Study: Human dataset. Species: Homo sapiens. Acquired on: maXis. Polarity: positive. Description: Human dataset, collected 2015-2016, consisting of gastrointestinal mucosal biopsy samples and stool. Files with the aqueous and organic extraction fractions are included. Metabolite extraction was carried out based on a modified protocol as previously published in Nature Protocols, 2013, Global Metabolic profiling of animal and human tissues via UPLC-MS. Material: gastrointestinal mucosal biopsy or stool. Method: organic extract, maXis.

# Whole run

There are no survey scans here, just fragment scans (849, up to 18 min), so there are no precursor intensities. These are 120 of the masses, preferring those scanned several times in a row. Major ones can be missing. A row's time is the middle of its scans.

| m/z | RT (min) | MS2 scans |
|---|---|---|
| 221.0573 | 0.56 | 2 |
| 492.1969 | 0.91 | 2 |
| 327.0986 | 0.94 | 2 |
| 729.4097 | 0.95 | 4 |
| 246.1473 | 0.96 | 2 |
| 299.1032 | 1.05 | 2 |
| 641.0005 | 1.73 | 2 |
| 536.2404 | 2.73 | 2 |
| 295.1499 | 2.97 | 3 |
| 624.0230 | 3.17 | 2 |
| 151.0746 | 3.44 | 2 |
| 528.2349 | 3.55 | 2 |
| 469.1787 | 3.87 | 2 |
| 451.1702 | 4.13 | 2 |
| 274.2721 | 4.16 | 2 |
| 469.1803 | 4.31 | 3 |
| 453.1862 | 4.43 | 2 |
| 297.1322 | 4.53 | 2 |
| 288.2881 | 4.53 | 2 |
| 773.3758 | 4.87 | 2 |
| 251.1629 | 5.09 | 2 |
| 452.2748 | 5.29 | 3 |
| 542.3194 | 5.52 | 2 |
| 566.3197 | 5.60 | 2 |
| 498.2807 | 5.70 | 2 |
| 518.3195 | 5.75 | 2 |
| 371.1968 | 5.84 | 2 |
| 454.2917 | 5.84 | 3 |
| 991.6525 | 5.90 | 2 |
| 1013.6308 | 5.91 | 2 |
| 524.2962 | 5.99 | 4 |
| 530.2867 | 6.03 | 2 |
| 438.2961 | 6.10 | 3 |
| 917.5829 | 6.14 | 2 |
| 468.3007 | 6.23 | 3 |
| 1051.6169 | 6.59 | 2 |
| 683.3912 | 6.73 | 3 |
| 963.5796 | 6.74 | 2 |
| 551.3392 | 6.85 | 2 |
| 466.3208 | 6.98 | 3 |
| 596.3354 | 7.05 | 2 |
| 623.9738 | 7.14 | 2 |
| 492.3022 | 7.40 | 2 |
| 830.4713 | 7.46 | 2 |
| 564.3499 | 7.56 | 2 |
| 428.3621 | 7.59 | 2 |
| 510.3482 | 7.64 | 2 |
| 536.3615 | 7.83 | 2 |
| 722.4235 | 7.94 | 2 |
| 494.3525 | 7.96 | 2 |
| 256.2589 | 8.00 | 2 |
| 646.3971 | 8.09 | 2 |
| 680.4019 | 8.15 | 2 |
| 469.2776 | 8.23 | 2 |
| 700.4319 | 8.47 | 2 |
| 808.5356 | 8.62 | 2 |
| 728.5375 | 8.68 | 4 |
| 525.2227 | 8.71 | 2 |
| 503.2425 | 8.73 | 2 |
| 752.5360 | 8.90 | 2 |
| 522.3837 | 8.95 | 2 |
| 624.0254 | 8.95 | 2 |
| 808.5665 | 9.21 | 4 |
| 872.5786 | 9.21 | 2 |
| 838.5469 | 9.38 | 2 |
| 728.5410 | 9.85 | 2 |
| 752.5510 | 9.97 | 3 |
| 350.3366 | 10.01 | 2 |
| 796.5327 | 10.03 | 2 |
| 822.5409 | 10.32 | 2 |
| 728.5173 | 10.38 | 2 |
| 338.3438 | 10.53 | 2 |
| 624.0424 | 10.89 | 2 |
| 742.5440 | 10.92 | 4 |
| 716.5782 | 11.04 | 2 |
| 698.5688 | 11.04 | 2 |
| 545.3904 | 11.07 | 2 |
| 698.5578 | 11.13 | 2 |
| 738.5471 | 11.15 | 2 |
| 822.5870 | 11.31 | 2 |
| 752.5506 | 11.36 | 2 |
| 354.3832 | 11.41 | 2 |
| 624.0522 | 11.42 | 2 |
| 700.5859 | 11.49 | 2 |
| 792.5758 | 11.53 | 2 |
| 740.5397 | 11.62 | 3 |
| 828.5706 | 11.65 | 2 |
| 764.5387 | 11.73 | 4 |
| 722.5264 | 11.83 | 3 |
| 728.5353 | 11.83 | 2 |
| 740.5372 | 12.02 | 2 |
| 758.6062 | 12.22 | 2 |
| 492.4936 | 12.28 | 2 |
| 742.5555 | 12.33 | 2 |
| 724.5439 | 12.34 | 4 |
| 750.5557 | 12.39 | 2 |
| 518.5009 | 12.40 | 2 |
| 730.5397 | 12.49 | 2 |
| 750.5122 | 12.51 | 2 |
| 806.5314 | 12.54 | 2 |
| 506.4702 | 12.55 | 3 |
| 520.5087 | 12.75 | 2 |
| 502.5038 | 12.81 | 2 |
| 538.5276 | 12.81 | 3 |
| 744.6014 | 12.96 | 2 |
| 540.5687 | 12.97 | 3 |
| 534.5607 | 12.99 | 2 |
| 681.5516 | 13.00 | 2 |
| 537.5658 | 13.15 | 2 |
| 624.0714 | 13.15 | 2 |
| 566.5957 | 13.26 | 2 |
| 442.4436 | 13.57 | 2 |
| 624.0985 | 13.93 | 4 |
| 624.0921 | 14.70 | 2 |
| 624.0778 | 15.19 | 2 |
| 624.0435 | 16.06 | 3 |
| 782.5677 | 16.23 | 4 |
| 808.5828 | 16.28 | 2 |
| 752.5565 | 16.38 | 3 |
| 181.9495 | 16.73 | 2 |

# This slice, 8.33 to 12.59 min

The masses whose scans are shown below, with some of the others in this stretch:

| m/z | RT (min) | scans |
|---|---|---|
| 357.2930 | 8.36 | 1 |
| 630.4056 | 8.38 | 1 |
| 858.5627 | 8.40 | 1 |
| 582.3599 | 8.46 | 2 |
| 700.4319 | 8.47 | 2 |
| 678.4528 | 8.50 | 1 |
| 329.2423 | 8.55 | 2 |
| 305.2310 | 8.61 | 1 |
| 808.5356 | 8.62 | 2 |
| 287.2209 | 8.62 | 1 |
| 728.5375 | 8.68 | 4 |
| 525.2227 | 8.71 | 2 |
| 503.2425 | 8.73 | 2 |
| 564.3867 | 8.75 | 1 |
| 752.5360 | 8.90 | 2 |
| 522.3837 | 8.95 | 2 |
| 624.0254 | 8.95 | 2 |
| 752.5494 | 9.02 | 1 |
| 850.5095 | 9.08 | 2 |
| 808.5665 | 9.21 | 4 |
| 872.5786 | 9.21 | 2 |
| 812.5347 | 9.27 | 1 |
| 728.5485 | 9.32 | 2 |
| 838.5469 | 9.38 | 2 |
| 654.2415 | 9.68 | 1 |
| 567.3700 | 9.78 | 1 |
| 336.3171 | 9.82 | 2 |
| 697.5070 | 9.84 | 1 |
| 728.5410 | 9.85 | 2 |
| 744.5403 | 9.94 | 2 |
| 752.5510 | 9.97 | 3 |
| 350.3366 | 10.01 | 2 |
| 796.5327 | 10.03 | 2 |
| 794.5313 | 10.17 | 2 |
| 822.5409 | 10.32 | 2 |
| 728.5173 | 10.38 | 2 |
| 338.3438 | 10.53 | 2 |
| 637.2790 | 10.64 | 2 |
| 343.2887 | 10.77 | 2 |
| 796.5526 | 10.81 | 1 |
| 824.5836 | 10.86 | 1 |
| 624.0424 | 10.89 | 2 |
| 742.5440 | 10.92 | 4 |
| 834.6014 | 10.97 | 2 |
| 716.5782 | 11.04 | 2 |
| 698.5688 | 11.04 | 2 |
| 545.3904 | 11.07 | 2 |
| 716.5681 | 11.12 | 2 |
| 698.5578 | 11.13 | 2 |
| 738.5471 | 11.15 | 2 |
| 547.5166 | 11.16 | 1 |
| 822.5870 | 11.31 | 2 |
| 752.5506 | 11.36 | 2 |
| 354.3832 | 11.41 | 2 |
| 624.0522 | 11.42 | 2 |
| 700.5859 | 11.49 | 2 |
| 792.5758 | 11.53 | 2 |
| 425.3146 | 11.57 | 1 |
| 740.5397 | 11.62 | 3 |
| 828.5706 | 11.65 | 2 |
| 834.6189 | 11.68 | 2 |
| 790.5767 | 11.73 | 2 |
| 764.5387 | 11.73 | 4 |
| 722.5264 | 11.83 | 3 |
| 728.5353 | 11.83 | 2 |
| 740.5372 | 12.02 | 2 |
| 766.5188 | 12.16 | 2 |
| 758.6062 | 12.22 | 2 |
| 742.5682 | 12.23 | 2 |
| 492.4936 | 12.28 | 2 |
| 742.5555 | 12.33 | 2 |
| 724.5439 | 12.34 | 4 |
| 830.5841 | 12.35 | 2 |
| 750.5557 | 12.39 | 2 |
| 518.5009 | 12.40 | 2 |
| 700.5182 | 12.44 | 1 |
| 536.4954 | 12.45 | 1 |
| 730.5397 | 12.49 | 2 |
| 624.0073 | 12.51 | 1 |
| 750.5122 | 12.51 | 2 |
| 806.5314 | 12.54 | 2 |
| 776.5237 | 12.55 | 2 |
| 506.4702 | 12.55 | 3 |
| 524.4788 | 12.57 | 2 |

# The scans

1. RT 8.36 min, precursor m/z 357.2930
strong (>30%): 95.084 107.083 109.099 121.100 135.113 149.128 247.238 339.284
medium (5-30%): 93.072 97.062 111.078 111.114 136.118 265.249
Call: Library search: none. No formula scored well. Losses from the precursor: H2O to 339.284.

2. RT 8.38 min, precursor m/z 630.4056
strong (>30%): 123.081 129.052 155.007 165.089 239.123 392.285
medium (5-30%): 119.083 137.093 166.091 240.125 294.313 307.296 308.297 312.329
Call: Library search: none. No formula scored well. Small ions: 123.081 C8H11O+.

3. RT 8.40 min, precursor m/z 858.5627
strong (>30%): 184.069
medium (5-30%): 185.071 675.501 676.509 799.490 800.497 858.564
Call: Ion formula probably C47H82NNaO9P+. Confidence 0.68.
Peaks:
  799.490: C44H73NaO9P+
  858.564: C47H82NNaO9P+ (precursor)

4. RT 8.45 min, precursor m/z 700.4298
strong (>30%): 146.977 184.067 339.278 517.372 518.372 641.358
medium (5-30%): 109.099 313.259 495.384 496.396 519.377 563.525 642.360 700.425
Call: Ion formula probably C38H64NNaO7P+. Another ion of the same compound would help confirm this.

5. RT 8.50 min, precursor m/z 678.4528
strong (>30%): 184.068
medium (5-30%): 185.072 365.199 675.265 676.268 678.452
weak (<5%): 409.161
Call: Ion formula probably C38H65NO7P+. This scan alone may not settle the call. Some main peaks are unassigned, so the spectrum may be mixed.

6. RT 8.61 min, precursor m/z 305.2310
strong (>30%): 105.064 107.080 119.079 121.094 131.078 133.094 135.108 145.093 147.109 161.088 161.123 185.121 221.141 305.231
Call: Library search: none. No formula scored well.

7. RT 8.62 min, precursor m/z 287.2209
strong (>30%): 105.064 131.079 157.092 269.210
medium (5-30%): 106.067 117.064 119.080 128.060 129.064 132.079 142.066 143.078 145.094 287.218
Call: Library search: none. No formula scored well. Losses from the precursor: H2O to 269.210.

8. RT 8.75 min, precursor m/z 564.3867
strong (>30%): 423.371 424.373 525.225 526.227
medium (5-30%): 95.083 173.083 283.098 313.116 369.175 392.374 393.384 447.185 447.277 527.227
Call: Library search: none. No formula scored well. Losses from the precursor: C2H8NO4P to 423.371.

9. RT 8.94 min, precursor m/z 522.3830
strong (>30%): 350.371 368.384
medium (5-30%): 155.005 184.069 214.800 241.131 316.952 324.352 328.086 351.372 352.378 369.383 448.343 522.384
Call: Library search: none. No formula scored well.

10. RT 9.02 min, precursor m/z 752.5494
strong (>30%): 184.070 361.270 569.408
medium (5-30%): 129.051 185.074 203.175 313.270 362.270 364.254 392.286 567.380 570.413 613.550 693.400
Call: Ion formula probably C41H80NNaO7P+. Another ion of the same compound would help confirm this. Confidence 0.69.
Peaks:
  129.051: C4H10NaO3+
  313.270: C19H37O3+
  567.380: C30H57NaO6P+
  613.550: C39H74NaO3+

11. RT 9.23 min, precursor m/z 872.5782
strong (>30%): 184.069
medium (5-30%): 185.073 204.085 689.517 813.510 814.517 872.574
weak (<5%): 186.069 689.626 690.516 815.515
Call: Ion formula probably C50H83NO9P+.

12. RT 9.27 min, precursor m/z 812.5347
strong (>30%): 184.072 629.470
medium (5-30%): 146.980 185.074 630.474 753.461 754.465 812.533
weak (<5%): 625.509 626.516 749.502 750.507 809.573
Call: Ion formula probably C42H80NNaO10P+. Confidence 0.62. Class: Glycerophospholipids.
Peaks:
  753.461: C39H71NaO10P+
  812.533: C42H80NNaO10P+ (precursor)

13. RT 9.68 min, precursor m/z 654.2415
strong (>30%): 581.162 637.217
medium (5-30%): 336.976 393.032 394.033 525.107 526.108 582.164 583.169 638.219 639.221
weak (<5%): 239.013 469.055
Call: Level 4: C31H39F3N3O7S+.
Peaks:
  469.055: C21H16F3O7S+
  637.217: C31H36F3N2O7S+

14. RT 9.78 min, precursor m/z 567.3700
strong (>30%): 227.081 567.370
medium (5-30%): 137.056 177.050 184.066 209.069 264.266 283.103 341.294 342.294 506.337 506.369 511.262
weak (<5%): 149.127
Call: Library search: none. No formula scored well. Small ions: 149.127 C6H17N2O2+.

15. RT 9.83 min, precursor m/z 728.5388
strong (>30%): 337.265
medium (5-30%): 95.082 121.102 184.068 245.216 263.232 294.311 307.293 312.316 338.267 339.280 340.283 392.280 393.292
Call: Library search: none. No formula scored well. Small ions: 121.102 C9H13+.

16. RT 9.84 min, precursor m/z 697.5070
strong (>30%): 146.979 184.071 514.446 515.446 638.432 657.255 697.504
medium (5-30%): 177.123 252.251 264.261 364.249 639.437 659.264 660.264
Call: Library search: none. No formula scored well. Losses from the precursor: C3H9N to 638.432.

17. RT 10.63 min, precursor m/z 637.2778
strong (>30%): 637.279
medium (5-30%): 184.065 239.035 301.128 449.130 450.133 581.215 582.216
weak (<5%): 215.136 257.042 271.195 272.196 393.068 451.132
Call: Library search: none. No formula scored well. Losses from the precursor: C4H8 to 581.215.

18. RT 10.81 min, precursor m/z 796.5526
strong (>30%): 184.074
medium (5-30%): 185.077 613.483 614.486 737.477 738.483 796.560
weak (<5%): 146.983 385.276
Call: Ion formula probably C42H80NNaO9P+. Confidence 0.64.

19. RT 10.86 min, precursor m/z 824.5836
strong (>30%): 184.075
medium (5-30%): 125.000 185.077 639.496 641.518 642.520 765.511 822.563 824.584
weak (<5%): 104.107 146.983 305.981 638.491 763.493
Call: A weak lead: PC 38:5;O, C46H82NO9P, [M+H]+. Confidence 0.50.
Peaks:
  125.000: C2H6O4P+
  146.983: C4H4O4P+
  638.491: C37H69NO5P+
  824.584: C46H83NO9P+ (precursor)

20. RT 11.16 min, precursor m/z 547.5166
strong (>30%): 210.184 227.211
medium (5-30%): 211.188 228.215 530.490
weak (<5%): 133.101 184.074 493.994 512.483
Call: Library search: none. Candidate ion formulas, none certain: C35H67N2O2+, score 0.87. If C35H67N2O2+: peaks explained: 530.490 C35H64NO2+, 227.211 C13H27N2O+, 210.184 C13H24NO+.

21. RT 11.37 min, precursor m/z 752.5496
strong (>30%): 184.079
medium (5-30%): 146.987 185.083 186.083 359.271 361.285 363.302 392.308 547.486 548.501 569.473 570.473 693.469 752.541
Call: Ion formula probably C41H80NNaO7P+. Another ion of the same compound would help confirm this.

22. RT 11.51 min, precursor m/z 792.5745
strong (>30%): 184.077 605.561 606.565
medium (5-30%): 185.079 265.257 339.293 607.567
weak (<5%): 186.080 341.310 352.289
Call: Ion formula probably C42H83NO10P+. The call may need more than this one scan. Confidence 0.55.
Peaks:
  605.561: C36H78O4P+

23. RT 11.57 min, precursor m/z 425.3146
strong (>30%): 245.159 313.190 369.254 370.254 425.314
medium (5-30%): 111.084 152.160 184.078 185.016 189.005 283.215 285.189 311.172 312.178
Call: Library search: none. No formula scored well. Losses from the precursor: C4H8 to 369.254.

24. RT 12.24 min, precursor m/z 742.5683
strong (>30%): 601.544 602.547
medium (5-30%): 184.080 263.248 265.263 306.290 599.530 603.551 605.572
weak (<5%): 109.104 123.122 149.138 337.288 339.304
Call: Ion C42H81NO7P+, likely [M+H]+ of C42H80NO7P; structure open. This scan alone may not settle the call. Confidence 0.81.

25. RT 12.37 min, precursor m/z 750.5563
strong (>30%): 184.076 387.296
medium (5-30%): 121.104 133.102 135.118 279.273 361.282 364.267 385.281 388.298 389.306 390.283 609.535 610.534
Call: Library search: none. No formula scored well. Losses from the precursor: C2H8NO4P to 609.535. Small ions: 133.102 C10H13+.

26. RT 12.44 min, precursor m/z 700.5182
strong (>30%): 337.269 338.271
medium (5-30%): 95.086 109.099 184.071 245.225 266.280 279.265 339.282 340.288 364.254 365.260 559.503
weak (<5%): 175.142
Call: Ion formula probably C35H74NO12+. The call may need more than this one scan. Some main peaks are unassigned, so the spectrum may be mixed.

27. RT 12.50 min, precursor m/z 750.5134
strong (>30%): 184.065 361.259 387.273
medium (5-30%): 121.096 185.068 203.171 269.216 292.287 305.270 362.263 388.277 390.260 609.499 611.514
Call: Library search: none. No formula scored well. Losses from the precursor: C2H8NO4P to 609.499. Small ions: 121.096 C4H13N2O2+.

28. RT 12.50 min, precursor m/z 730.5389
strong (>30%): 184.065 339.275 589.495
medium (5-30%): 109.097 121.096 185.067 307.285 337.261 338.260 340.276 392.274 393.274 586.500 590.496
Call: Ion formula probably C40H77NO8P+. This scan alone may not settle the call. Confidence 0.80.
Peaks:
  589.495: C34H70O5P+

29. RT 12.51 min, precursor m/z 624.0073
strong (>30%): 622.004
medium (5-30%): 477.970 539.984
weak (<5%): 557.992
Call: Reads as inorganic or metal-containing ion. Confidence 0.80.

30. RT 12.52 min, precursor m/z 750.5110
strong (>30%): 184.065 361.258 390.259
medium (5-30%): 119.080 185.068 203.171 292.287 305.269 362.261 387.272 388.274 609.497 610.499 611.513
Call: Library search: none. No formula scored well. Small ions: 119.080 C4H11N2O2+.

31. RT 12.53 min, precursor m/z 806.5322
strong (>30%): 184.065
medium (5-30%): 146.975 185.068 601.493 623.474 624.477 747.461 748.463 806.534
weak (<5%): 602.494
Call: Ion formula probably C43H78NNaO9P+.
Peaks:
  747.461: C40H69NaO9P+
  806.534: C43H78NNaO9P+ (precursor)

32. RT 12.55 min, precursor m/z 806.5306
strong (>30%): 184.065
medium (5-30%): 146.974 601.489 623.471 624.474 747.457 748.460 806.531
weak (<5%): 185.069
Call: Ion formula probably C43H78NNaO9P+.
Peaks:
  747.457: C40H69NaO9P+
  806.531: C43H78NNaO9P+ (precursor)

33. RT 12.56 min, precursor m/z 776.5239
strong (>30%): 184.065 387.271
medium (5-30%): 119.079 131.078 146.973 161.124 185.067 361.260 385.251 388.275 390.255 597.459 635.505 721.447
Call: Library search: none. No formula scored well. Losses from the precursor: C2H8NO4P to 635.505.

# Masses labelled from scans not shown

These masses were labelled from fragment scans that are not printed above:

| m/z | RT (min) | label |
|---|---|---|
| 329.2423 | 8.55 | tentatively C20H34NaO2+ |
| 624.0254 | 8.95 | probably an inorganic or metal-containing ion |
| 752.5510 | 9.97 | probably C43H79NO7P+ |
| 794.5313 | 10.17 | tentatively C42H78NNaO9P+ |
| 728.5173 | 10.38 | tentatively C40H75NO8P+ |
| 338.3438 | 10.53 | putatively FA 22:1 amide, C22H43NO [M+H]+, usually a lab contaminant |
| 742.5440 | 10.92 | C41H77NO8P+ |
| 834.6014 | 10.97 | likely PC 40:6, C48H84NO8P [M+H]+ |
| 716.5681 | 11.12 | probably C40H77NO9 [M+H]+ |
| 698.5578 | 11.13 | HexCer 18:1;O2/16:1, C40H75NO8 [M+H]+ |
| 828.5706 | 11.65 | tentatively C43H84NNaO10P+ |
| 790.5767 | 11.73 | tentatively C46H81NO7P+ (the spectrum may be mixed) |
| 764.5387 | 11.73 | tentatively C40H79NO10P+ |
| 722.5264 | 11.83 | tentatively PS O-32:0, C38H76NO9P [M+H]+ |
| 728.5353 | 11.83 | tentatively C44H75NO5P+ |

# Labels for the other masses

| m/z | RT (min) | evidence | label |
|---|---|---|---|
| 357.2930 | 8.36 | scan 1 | no label |
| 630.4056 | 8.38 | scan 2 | no label |
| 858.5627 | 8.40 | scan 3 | tentatively C47H82NNaO9P+ |
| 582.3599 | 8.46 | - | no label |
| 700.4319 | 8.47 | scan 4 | tentatively C38H64NNaO7P+ |
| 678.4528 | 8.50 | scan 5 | tentatively C38H65NO7P+ (the spectrum may be mixed) |
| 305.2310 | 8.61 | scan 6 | no label |
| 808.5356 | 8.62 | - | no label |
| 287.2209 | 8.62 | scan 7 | no label |
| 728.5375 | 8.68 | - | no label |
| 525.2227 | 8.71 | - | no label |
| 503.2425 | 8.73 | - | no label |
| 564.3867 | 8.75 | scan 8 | no label |
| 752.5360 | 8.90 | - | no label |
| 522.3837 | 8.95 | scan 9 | no label |
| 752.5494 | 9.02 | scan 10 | tentatively C41H80NNaO7P+ |
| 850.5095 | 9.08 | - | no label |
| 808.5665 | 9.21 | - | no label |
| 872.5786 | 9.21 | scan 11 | tentatively C50H83NO9P+ |
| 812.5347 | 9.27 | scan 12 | tentatively C42H80NNaO10P+ |
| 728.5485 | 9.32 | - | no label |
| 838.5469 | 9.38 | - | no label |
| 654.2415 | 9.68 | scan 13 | C31H39F3N3O7S+ |
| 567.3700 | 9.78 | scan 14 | no label |
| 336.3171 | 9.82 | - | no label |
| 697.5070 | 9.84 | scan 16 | no label |
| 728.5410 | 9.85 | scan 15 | no label |
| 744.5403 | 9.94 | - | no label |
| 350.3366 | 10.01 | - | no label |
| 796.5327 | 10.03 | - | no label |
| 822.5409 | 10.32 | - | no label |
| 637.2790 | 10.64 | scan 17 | no label |
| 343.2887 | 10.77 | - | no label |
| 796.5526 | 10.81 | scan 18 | tentatively C42H80NNaO9P+ |
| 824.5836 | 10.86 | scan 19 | tentatively PC 38:5;O, C46H82NO9P [M+H]+ |
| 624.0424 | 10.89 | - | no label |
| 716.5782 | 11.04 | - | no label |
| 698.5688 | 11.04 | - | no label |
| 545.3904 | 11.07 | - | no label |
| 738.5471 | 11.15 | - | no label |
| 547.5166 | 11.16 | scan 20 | no label |
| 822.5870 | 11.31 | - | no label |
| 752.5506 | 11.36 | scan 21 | tentatively C41H80NNaO7P+ |
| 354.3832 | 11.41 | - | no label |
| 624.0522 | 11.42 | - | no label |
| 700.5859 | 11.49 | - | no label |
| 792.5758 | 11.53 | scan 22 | tentatively C42H83NO10P+ |
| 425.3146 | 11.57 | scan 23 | no label |
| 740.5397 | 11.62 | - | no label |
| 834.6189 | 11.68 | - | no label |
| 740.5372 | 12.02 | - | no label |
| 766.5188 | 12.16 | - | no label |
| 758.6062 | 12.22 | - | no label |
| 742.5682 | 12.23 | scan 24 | probably C42H80NO7P [M+H]+ |
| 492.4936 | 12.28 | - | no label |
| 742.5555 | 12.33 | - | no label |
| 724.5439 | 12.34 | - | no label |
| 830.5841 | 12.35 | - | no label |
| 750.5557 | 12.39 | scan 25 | no label |
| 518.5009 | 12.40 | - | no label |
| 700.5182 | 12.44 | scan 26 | tentatively C35H74NO12+ (the spectrum may be mixed) |
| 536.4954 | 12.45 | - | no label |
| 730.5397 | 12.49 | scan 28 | tentatively C40H77NO8P+ |
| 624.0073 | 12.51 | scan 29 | probably an inorganic or metal-containing ion |
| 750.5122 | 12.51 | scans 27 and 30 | no label |
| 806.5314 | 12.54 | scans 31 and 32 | tentatively C43H78NNaO9P+ |
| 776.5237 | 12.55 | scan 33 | no label |
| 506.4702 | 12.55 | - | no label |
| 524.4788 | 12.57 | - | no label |